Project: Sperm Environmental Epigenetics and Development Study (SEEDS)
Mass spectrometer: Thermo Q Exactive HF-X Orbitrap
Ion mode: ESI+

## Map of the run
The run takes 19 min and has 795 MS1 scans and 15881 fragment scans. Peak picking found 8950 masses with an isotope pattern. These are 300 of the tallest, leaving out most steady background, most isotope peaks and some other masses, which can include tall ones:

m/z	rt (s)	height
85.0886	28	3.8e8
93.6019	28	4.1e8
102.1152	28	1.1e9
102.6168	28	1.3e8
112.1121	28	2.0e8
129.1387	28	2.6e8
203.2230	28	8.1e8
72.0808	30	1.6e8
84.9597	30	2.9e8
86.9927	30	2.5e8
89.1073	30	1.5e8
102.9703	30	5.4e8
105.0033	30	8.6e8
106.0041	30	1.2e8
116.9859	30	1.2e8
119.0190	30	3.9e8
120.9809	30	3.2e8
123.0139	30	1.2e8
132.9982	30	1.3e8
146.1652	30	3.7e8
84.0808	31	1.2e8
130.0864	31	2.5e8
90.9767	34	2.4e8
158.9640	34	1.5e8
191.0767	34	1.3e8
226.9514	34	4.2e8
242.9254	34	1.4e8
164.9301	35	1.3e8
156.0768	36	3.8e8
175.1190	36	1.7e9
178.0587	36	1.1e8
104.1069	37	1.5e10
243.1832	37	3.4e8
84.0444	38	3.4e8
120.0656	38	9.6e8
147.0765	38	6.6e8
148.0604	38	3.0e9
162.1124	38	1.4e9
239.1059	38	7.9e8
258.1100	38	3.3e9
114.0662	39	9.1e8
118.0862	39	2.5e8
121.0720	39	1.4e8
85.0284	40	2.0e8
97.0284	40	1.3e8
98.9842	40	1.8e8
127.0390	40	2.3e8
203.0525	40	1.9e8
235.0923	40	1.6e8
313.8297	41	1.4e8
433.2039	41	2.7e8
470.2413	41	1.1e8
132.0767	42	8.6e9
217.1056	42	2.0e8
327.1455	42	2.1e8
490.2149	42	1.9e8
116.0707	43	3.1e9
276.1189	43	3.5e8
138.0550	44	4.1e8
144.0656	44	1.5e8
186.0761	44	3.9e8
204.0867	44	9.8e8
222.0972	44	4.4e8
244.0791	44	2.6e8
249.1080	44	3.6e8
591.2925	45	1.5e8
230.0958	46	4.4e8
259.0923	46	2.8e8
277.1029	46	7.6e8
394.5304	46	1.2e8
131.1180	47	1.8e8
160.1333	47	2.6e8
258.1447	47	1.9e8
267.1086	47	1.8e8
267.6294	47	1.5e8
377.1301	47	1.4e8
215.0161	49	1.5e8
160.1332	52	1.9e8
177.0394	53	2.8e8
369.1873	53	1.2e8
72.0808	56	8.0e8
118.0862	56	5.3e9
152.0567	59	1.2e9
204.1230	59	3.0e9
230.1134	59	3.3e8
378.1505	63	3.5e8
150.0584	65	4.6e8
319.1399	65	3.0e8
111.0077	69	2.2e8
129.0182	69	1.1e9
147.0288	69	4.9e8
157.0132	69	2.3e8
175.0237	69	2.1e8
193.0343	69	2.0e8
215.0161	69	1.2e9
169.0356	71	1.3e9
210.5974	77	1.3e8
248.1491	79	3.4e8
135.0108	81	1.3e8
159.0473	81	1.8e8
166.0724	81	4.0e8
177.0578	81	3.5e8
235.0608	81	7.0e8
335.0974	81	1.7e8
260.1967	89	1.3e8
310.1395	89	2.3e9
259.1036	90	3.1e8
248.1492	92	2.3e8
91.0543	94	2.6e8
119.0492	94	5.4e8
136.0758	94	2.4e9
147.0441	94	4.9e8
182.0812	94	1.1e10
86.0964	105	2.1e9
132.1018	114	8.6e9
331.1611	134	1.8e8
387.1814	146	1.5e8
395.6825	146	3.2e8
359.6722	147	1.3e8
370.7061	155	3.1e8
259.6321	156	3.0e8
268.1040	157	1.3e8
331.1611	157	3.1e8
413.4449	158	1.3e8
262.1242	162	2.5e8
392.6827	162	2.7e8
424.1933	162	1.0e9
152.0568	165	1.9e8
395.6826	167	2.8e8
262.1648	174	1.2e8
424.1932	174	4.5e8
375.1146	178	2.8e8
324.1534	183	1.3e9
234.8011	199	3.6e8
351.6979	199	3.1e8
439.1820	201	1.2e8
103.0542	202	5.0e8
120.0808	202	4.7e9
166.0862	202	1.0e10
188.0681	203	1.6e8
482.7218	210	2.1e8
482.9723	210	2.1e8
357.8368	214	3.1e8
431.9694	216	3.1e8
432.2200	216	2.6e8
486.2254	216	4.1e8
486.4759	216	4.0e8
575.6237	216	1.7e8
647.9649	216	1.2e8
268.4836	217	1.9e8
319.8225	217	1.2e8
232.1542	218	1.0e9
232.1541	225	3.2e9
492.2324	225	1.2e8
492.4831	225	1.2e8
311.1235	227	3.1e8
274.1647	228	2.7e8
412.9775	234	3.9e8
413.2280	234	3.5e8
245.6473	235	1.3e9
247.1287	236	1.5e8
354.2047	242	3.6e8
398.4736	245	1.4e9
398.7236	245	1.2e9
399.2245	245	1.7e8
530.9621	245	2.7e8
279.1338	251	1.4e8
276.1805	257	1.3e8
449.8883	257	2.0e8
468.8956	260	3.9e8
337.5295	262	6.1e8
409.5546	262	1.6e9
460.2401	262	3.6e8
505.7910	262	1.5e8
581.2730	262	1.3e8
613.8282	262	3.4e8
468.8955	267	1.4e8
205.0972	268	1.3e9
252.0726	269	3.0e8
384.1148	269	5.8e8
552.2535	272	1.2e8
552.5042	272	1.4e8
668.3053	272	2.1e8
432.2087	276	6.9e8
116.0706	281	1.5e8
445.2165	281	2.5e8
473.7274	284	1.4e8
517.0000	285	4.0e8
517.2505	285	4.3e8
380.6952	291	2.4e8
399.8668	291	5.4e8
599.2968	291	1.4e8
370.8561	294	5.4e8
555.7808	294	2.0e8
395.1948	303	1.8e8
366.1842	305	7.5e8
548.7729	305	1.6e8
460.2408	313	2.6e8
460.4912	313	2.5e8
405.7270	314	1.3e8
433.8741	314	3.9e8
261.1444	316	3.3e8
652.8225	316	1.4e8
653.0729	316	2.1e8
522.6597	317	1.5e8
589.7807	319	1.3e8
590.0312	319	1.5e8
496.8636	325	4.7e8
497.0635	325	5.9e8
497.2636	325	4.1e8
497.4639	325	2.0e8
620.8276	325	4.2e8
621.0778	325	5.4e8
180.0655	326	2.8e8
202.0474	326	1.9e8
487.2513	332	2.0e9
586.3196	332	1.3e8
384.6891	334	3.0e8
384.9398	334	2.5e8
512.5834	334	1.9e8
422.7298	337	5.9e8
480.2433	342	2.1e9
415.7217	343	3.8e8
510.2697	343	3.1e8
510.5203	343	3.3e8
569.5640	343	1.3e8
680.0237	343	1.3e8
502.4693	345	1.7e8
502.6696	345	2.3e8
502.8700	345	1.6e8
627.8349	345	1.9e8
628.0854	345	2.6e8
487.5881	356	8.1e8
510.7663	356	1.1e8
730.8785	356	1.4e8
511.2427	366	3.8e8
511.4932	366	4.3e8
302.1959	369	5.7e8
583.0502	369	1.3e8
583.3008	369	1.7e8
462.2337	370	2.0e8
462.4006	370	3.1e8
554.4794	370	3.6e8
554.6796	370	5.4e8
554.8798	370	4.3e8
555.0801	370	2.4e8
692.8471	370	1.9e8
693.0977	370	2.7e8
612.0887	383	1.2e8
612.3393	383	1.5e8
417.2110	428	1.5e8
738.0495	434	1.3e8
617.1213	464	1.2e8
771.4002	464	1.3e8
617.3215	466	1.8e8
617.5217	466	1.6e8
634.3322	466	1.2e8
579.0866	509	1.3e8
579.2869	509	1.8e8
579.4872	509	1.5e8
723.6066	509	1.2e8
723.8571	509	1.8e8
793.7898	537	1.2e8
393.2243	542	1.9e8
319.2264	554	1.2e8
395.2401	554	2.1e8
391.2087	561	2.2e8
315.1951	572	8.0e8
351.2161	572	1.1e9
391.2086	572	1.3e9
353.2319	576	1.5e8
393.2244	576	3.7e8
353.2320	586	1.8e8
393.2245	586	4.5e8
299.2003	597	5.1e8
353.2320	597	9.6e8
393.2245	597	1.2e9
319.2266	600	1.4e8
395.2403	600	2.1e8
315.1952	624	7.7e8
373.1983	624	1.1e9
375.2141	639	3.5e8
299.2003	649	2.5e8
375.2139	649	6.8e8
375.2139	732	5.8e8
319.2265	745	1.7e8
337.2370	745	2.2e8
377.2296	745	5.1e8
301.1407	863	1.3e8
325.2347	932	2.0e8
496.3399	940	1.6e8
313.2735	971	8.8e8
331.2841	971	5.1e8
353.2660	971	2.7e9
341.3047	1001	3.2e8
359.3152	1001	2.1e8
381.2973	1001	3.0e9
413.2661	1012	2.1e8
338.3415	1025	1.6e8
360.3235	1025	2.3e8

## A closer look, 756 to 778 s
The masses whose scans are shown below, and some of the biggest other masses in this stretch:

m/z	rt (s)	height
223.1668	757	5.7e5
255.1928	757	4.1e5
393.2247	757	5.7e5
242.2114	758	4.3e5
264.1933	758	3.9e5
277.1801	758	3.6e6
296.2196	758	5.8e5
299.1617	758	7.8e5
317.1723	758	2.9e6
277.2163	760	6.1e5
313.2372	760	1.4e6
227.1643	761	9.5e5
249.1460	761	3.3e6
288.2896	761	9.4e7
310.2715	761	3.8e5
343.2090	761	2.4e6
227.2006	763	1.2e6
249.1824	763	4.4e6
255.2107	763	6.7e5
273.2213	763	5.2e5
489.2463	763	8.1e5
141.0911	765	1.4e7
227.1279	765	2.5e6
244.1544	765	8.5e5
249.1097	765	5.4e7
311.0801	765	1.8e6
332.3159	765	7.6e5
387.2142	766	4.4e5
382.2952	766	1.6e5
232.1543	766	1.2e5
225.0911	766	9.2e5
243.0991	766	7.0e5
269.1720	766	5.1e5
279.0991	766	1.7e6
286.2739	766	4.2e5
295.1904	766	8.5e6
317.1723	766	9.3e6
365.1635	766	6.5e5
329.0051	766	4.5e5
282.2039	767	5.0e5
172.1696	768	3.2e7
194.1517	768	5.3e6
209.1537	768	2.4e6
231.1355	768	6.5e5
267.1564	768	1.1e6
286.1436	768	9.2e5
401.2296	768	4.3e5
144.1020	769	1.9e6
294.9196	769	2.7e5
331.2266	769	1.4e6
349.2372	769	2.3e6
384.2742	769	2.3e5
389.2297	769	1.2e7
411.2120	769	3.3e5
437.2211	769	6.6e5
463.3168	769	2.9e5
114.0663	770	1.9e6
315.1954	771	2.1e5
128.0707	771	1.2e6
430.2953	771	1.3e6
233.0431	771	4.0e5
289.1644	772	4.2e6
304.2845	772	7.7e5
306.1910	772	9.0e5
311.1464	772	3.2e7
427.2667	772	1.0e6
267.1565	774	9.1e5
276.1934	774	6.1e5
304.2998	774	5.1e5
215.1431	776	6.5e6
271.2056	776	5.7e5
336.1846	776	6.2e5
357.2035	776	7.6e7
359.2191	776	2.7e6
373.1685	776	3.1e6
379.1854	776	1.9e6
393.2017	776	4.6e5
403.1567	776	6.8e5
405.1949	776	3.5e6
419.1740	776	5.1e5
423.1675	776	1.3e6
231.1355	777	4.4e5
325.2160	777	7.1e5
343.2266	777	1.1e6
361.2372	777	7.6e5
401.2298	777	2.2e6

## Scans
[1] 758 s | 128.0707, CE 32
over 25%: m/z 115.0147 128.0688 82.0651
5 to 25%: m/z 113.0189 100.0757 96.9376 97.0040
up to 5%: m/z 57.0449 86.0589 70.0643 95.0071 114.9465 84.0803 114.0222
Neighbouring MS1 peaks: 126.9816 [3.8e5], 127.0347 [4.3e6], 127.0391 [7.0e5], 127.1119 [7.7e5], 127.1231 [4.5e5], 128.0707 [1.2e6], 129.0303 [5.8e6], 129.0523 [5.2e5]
The ion is C6H10NO2+. A better scan would help confirm this. Some main peaks are unassigned, so the spectrum may be mixed.

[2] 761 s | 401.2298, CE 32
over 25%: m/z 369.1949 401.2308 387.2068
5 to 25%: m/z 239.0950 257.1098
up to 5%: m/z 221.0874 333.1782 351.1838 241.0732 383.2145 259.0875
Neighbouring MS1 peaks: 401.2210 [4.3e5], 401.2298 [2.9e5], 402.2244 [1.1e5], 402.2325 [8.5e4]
Tentative composition C22H34NaO5+. A better scan would help confirm this. Some main peaks are unassigned, so the spectrum may be mixed. The spectrum may be mixed.

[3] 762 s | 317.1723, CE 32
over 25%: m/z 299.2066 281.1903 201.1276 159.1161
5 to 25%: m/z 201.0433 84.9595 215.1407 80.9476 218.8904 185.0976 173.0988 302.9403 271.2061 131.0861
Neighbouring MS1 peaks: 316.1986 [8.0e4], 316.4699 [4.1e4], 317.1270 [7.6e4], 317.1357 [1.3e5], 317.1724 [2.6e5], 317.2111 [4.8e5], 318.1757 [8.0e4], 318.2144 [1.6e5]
Tentative composition C17H26NaO4+. A better scan would help confirm this. The spectrum may be mixed.

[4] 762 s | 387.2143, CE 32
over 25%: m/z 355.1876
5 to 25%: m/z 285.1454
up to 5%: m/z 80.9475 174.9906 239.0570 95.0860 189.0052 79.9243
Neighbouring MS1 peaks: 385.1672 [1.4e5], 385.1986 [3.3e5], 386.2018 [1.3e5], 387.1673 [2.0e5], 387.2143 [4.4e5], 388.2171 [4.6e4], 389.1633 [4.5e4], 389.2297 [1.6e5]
Tentative formulas, best first: C16H36O8P+, score 0.51; C21H32NaO5+, score 0.11. The first would be C16H35O8P as [M+H]+. Assuming C16H36O8P+: fragments: 355.1876 C15H32O7P+, 285.1454 C11H26O6P+. Mass differences fit CH4O to 355.1876.

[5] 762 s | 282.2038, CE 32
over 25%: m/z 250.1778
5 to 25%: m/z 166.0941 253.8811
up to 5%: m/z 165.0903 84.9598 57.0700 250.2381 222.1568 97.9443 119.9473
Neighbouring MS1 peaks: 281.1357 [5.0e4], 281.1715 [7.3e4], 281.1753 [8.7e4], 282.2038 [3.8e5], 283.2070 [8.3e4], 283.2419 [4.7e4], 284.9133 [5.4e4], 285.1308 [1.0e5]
Mass differences fit CH4O to 250.1778.

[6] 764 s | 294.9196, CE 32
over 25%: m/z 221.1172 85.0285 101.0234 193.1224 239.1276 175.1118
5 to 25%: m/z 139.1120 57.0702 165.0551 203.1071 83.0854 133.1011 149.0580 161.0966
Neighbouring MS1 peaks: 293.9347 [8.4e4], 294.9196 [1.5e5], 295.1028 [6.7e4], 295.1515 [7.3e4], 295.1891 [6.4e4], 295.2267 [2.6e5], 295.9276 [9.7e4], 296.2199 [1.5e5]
Likely inorganic or metal-containing ion. A better scan would help confirm this. Estimated probability 0.78. The spectrum may be mixed.

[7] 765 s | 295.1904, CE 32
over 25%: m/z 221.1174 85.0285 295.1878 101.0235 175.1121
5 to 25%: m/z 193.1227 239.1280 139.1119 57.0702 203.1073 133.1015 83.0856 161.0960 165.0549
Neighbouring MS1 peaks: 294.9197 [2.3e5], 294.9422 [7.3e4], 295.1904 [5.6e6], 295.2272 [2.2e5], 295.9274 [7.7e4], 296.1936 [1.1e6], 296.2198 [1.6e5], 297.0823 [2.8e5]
C17H27O4+; most likely C17H26O4 as [M+H]+. No structure assigned. Estimated probability 0.88.
Peaks:
- 57.0702: C4H9+
- 83.0856: C6H11+
- 85.0285: C4H5O2+
- 101.0235: C4H5O3+
- 133.1015: C10H13+
- 139.1119: C9H15O+
- 161.0960: C11H13O+
- 165.0549: C9H9O3+
- 175.1121: C12H15O+
- 193.1227: C12H17O2+
- 221.1174: C13H17O3+ loss of C4H10O
- 239.1280: C13H19O4+ loss of C4H8
- 295.1878: C17H27O4+ (precursor)

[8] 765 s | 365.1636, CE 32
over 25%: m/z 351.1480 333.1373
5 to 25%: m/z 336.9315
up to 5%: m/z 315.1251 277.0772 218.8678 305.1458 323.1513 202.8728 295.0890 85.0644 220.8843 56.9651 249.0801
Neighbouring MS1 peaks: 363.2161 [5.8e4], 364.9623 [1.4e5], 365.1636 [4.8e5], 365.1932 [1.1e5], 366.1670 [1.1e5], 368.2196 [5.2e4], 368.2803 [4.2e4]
Tentative formulas, best first: C16H29O7S+, score 0.21. Mass differences fit CH4O to 333.1373.

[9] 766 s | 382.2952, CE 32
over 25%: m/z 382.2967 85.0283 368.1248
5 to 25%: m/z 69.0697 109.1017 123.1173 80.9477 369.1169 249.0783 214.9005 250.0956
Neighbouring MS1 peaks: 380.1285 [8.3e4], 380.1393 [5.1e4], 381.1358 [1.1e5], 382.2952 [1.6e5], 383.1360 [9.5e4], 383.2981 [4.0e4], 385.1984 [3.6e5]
The ion is C22H40NO4+. Estimated probability 0.94.
Peaks:
- 69.0697: C5H9+
- 85.0283: C4H5O2+
- 109.1017: C8H13+
- 123.1173: C9H15+
- 382.2967: C22H40NO4+ (precursor)

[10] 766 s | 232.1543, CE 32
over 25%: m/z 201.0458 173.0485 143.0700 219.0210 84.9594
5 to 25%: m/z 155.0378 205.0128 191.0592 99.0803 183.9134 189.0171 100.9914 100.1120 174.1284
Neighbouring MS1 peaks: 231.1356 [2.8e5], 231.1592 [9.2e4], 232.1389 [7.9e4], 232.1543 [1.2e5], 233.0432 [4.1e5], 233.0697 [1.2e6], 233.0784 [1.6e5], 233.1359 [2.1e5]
Fragments with one fitting formula: 143.0700 C7H11O3+, 100.1120 C6H14N+, 99.0803 C6H11O+. The spectrum may be mixed.

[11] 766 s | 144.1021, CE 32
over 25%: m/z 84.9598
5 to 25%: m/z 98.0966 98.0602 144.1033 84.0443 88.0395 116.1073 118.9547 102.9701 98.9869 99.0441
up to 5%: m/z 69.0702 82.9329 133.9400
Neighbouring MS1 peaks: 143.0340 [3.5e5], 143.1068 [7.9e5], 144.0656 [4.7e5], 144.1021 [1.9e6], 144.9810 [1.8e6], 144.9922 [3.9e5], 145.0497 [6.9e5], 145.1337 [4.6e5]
The ion is C7H14NO2+. Some main peaks are unassigned, so the spectrum may be mixed.

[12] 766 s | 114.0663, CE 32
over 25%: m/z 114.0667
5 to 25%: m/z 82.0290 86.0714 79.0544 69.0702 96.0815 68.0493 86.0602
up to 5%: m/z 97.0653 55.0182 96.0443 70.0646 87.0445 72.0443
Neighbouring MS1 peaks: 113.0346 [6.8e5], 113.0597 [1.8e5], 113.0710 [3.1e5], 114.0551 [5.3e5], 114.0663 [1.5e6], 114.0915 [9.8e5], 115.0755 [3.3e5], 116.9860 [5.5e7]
The ion is C4H8N3O+. The spectrum may be mixed.

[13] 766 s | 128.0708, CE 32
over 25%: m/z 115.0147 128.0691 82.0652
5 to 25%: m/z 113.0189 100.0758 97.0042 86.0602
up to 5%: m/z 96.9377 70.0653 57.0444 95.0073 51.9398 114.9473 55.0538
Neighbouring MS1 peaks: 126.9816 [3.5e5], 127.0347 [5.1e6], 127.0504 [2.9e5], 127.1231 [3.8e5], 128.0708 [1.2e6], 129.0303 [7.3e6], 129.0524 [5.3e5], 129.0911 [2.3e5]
The ion is C6H10NO2+. A better scan would help confirm this. Some main peaks are unassigned, so the spectrum may be mixed.

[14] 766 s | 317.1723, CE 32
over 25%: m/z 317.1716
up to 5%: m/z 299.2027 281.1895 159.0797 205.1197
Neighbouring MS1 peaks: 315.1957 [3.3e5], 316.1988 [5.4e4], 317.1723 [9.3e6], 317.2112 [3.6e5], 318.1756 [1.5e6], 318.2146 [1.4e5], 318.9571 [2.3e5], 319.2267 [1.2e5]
Comes out with scan 7, and together they fit one molecule, C17H26O4, as [M+H]+ there and [M+Na]+ here. The ion is then C17H26NaO4+.

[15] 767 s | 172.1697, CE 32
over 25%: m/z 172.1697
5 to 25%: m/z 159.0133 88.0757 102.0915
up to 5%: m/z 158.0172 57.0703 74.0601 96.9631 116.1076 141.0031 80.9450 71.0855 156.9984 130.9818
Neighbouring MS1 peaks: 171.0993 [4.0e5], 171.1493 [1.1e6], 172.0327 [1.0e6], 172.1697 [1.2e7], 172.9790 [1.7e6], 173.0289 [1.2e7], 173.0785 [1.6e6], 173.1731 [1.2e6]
The ion is C10H22NO+. Estimated probability 1.00.
Peaks:
- 57.0703: C4H9+
- 71.0855: C5H11+
- 74.0601: C3H8NO+ loss of C7H14
- 88.0757: C4H10NO+ loss of C6H12
- 102.0915: C5H12NO+ loss of C5H10
- 116.1076: C6H14NO+ loss of C4H8
- 172.1697: C10H22NO+ (precursor)

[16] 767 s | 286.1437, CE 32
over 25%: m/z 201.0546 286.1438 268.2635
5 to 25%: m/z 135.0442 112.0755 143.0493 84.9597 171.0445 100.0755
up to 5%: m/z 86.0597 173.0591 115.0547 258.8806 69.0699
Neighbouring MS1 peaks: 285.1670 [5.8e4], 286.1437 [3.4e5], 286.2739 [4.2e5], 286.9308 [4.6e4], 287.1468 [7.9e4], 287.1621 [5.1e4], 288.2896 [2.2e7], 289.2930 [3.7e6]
The ion is C17H20NO3+. Estimated probability 1.00. Class: Benzodioxoles.
Peaks:
- 100.0755: C5H10NO+
- 112.0755: C6H10NO+
- 135.0442: C8H7O2+
- 143.0493: C10H7O+
- 171.0445: C11H7O2+
- 201.0546: C12H9O3+ loss of C5H11N
- 286.1438: C17H20NO3+ (precursor)

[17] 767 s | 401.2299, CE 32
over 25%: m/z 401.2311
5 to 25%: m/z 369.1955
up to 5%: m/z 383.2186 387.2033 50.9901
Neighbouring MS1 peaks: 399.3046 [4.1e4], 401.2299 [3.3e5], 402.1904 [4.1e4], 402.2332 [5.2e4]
Tentative composition C22H34NaO5+. A better scan would help confirm this.

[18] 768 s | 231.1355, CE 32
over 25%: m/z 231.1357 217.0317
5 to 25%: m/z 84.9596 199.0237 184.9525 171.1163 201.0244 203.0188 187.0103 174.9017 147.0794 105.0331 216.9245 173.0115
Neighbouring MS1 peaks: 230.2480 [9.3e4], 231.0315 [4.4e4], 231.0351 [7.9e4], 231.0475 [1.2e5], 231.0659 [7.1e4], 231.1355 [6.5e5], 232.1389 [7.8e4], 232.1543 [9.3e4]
Tentative composition C13H20NaO2+. Another ion of the same compound would help confirm this.

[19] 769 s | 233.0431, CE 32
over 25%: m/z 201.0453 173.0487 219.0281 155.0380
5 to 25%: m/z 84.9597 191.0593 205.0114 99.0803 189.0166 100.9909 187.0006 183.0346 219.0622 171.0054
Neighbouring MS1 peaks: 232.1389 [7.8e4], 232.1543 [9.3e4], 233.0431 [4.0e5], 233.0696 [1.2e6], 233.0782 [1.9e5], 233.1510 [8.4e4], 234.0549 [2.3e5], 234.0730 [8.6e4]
Not annotated. The spectrum may be mixed.

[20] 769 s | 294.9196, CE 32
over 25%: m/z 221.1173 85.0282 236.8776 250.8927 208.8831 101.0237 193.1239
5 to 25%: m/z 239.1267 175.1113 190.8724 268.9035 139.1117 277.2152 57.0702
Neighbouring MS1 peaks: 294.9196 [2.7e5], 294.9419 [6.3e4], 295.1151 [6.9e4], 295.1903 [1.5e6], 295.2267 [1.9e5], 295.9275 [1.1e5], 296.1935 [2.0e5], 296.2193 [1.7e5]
Likely inorganic or metal-containing ion. A better scan would help confirm this. Estimated probability 0.78. The spectrum may be mixed.

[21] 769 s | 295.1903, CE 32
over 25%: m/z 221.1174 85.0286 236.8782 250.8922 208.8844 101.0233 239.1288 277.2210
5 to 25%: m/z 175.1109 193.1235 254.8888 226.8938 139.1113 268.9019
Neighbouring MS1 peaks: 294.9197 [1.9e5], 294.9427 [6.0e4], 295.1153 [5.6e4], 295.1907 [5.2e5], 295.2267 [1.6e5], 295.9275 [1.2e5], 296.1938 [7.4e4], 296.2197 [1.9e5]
C17H27O4+; most likely C17H26O4 as [M+H]+. No structure assigned. The spectrum may be mixed.

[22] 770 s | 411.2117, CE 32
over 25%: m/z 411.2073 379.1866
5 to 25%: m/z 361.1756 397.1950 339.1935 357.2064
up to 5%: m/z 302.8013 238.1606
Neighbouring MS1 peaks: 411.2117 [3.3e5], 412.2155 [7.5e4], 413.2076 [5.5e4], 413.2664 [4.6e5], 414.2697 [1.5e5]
Mass differences fit CH4O to 379.1866.

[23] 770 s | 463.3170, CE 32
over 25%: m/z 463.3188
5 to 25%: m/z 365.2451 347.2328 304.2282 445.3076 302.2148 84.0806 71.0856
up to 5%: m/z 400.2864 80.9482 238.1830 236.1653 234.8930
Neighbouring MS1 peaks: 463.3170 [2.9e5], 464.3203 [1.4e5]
Tentative composition C26H43N2O5+. Estimated probability 0.56.
Peaks:
- 71.0856: C5H11+
- 84.0806: C5H10N+
- 236.1653: C14H22NO2+
- 304.2282: C19H30NO2+
- 347.2328: C20H31N2O3+
- 445.3076: C26H41N2O4+ loss of H2O
- 463.3188: C26H43N2O5+ (precursor)

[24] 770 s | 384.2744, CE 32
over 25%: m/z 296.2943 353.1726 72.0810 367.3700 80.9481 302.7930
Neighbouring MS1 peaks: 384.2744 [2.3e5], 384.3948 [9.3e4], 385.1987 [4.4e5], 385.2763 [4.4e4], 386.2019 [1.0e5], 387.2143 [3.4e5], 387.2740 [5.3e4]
Tentative composition C21H38NO5+.

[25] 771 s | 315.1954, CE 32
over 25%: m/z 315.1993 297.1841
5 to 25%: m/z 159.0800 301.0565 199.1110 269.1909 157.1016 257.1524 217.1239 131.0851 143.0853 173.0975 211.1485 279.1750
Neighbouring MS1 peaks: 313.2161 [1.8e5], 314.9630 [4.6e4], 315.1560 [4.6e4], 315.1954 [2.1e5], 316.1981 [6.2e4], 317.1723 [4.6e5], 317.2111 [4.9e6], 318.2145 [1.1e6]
Mass differences fit H2O to 297.1841, 2 H2O to 279.1750, CH2O2 to 269.1909. Fragments with one fitting formula: 157.1016 C12H13+, 143.0853 C11H11+, 131.0851 C10H11+.

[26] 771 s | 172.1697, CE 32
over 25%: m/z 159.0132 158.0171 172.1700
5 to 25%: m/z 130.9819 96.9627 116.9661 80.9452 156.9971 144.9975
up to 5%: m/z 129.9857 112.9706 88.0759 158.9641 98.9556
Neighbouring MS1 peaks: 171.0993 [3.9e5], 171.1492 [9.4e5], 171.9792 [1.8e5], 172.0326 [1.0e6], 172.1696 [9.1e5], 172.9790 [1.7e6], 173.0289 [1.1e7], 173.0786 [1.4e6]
The ion is C10H22NO+. A better scan would help confirm this. Some main peaks are unassigned, so the spectrum may be mixed. The spectrum may be mixed.

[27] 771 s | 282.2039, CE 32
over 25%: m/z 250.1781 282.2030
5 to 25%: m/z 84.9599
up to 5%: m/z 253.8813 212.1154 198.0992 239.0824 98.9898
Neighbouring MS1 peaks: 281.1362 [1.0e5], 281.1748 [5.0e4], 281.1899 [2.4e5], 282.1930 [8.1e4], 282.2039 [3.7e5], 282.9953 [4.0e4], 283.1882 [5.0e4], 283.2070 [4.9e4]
Likely N,N-bis(2-hydroxyethyl)decanamide, CCCCCCCCCC(=O)N(CCO)CCO (C14H29NO3, [M+Na]+). Estimated probability 0.71. Class: Fatty Acyls. Another ion of the same compound would help confirm this.
Peaks:
- 250.1781: C13H25NNaO2+ loss of CH4O
- 282.2030: C14H29NNaO3+ (precursor)

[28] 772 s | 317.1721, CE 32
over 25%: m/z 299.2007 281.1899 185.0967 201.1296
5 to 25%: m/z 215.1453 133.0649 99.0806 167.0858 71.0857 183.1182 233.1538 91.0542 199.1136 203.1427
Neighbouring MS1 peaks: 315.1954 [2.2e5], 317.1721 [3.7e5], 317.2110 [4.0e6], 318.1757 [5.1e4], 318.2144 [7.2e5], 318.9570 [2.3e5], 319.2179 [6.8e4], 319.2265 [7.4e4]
Comes out with scan 7, and the two masses fit one molecule, C17H26O4, as [M+H]+ there and [M+Na]+ here. That would make the ion C17H26NaO4+.

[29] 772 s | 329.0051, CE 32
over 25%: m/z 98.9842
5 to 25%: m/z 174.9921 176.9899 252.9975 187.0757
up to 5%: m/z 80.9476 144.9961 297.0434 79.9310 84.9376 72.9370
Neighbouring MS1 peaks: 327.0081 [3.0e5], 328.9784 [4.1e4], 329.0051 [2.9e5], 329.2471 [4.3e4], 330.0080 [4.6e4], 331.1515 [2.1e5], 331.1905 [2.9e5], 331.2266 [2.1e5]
Likely inorganic or metal-containing ion. Estimated probability 0.80.

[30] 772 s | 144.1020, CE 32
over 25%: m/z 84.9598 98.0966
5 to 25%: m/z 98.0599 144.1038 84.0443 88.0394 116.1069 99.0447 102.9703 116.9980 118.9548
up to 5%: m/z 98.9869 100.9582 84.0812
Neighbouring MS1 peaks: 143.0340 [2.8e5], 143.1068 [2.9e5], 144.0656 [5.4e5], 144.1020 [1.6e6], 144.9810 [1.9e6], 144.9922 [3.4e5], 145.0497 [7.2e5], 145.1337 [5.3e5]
The ion is C7H14NO2+.

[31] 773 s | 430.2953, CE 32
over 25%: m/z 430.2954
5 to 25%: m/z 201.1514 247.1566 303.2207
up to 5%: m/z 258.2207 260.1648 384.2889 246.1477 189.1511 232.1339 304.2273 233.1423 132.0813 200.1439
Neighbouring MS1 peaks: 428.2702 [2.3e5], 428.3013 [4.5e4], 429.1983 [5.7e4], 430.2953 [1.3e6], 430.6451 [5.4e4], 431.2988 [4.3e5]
The ion is C26H40NO4+. Estimated probability 0.95.
Peaks:
- 132.0813: C9H10N+
- 189.1511: C13H19N+•
- 200.1439: C14H18N+
- 201.1514: C14H19N+•
- 232.1339: C14H18NO2+
- 247.1566: C15H21NO2+•
- 260.1648: C16H22NO2+
- 304.2273: C19H30NO2+
- 384.2889: C25H38NO2+ loss of CH2O2
- 430.2954: C26H40NO4+ (precursor)

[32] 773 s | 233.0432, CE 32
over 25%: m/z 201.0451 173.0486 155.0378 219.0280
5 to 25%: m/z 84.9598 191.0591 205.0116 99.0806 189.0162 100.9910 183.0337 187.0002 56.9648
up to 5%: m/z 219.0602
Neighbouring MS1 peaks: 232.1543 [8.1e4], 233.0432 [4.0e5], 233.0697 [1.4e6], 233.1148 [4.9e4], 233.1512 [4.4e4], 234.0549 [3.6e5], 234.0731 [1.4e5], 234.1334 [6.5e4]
Unassigned. The spectrum may be mixed.

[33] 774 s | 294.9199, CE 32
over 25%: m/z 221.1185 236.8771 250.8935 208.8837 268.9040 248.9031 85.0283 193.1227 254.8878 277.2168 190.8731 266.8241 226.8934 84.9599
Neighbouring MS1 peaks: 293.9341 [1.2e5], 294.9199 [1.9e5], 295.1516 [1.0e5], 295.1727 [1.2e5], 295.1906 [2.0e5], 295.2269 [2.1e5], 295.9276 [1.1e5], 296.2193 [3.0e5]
Likely inorganic or metal-containing ion. A better scan would help confirm this. Estimated probability 0.78. The spectrum may be mixed.

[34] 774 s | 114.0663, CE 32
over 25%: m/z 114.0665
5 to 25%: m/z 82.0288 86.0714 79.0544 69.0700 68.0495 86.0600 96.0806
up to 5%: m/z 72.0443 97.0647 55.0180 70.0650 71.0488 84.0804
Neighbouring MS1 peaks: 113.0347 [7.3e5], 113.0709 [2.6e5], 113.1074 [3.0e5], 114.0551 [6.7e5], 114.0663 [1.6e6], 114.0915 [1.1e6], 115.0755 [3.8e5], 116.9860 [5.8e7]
The ion is C4H8N3O+. The spectrum may be mixed.

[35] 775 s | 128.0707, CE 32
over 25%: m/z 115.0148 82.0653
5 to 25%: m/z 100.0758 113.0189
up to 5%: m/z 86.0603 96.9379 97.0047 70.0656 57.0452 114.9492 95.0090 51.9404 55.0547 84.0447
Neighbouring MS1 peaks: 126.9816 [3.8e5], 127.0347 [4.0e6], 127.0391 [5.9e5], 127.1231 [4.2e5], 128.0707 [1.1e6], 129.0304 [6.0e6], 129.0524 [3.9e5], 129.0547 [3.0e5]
The ion is C6H10NO2+. A better scan would help confirm this. Some main peaks are unassigned, so the spectrum may be mixed.

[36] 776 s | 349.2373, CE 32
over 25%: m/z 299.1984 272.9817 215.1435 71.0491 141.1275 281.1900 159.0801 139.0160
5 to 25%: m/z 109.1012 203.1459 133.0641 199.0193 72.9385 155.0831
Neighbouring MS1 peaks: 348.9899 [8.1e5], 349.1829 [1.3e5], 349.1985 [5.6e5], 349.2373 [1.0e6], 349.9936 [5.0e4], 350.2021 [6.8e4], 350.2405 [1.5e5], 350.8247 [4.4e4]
Tentative composition C21H33O4+. Estimated probability 0.64. The spectrum may be mixed.
Peaks:
- 71.0491: C4H7O+
- 109.1012: C8H13+
- 133.0641: C9H9O+
- 141.1275: C9H17O+
- 159.0801: C11H11O+
- 215.1435: C15H19O+
- 281.1900: C20H25O+

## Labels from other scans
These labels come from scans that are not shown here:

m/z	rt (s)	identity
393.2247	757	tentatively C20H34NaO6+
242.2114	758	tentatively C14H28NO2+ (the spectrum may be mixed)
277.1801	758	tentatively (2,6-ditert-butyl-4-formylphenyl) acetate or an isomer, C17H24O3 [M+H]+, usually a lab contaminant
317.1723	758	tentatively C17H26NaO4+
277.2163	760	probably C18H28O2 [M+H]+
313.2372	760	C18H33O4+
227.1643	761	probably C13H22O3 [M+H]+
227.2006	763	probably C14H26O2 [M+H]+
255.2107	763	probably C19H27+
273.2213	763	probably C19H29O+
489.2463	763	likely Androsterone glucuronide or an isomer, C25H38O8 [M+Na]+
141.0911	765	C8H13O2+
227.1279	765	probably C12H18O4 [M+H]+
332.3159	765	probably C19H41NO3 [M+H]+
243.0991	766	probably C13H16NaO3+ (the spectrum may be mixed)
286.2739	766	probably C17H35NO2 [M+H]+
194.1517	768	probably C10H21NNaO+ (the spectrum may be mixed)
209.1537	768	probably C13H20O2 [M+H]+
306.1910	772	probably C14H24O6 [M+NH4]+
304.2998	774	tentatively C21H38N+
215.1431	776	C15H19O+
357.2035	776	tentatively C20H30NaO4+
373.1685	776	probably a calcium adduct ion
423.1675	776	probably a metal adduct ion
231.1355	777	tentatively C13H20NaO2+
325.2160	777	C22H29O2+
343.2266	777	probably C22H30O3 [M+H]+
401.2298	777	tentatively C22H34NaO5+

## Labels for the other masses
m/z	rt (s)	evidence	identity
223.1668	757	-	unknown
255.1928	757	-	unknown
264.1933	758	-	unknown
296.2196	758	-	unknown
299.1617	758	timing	probably [M+Na]+ of the molecule that gives 277.1801 (tentatively (2,6-ditert-butyl-4-formylphenyl) acetate or an isomer), usually a lab contaminant
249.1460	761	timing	probably [M+Na]+ of the molecule that gives 227.1643 (C13H22O3)
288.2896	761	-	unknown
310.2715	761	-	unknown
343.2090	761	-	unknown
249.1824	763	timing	probably [M+Na]+ of the molecule that gives 227.2006 (C14H26O2)
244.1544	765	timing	probably [M+NH4]+ of the molecule that gives 227.1279 (C12H18O4)
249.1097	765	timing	probably [M+Na]+ of the molecule that gives 227.1279 (C12H18O4)
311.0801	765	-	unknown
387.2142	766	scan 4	unknown
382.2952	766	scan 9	C22H40NO4+
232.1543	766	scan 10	unknown
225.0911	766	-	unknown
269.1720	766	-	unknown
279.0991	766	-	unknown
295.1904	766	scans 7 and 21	probably C17H26O4 [M+H]+
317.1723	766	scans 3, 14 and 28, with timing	probably [M+Na]+ of the molecule that gives 295.1904 (C17H26O4)
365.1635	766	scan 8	unknown
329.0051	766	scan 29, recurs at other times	probably an inorganic or metal-containing ion (perhaps background, or a peak's tail)
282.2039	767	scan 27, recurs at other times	likely N,N-bis(2-hydroxyethyl)decanamide, C14H29NO3 [M+Na]+, usually a lab contaminant (perhaps background, or a peak's tail)
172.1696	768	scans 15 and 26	C10H22NO+
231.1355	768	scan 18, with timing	probably [M+Na]+ of the molecule that gives 209.1537 (C13H20O2)
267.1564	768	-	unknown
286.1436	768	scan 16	C17H20NO3+
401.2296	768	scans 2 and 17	tentatively C22H34NaO5+ (the spectrum may be mixed)
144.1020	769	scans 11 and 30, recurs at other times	probably C7H14NO2+ (the spectrum may be mixed) (perhaps background, or a peak's tail)
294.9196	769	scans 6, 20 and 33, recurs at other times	probably an inorganic or metal-containing ion (perhaps background, or a peak's tail)
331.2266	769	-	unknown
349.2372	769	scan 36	tentatively C21H33O4+ (the spectrum may be mixed)
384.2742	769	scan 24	tentatively C21H38NO5+, which with 389.2297 and 411.2120 fits [M+NH4]+ of C21H34O5
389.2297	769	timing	probably [M+Na]+ of the molecule that gives 384.2742 (tentatively C21H34O5)
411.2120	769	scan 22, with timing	probably [M+2Na-H]+ of the molecule that gives 384.2742 (tentatively C21H34O5)
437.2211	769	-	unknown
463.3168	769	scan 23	tentatively C26H43N2O5+
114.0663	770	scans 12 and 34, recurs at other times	probably C4H8N3O+ (the spectrum may be mixed) (perhaps background, or a peak's tail)
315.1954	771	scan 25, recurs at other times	unknown (perhaps background, or a peak's tail)
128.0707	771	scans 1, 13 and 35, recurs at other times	probably C6H10NO2+ (the spectrum may be mixed) (perhaps background, or a peak's tail)
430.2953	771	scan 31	C26H40NO4+
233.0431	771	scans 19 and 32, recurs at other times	unknown (perhaps background, or a peak's tail)
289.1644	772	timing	probably [M+H]+ of the molecule that gives 306.1910 (C14H24O6)
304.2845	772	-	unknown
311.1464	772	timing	probably [M+Na]+ of the molecule that gives 306.1910 (C14H24O6)
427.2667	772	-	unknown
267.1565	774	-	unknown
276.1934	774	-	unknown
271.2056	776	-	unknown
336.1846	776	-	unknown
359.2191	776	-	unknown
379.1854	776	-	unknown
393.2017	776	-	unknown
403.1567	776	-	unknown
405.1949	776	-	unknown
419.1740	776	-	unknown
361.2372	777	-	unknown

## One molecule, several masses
- At 758 s, 2 masses probably come from one molecule, tentatively (2,6-ditert-butyl-4-formylphenyl) acetate or an isomer (C17H24O3), usually a lab contaminant: 277.1801 [M+H]+ and 299.1617 [M+Na]+.
- At 761 s, 2 masses probably come from one molecule, C13H22O3: 227.1643 [M+H]+ and 249.1460 [M+Na]+.
- At 763 s, 2 masses probably come from one molecule, C14H26O2: 227.2006 [M+H]+ and 249.1824 [M+Na]+.
- At 765 s, 3 masses probably come from one molecule, C12H18O4: 227.1279 [M+H]+, 249.1097 [M+Na]+ and 244.1544 [M+NH4]+.
- At 766 s, 2 masses probably come from one molecule, C17H26O4: 295.1904 [M+H]+ and 317.1723 [M+Na]+.
- At 768 s, 2 masses probably come from one molecule, C13H20O2: 209.1537 [M+H]+ and 231.1355 [M+Na]+.
- At 769 s, 3 masses probably come from one molecule, C21H34O5: 384.2742 [M+NH4]+, 389.2297 [M+Na]+ and 411.2120 [M+2Na-H]+.
- At 772 s, 3 masses probably come from one molecule, C14H24O6: 306.1910 [M+NH4]+, 289.1644 [M+H]+ and 311.1464 [M+Na]+.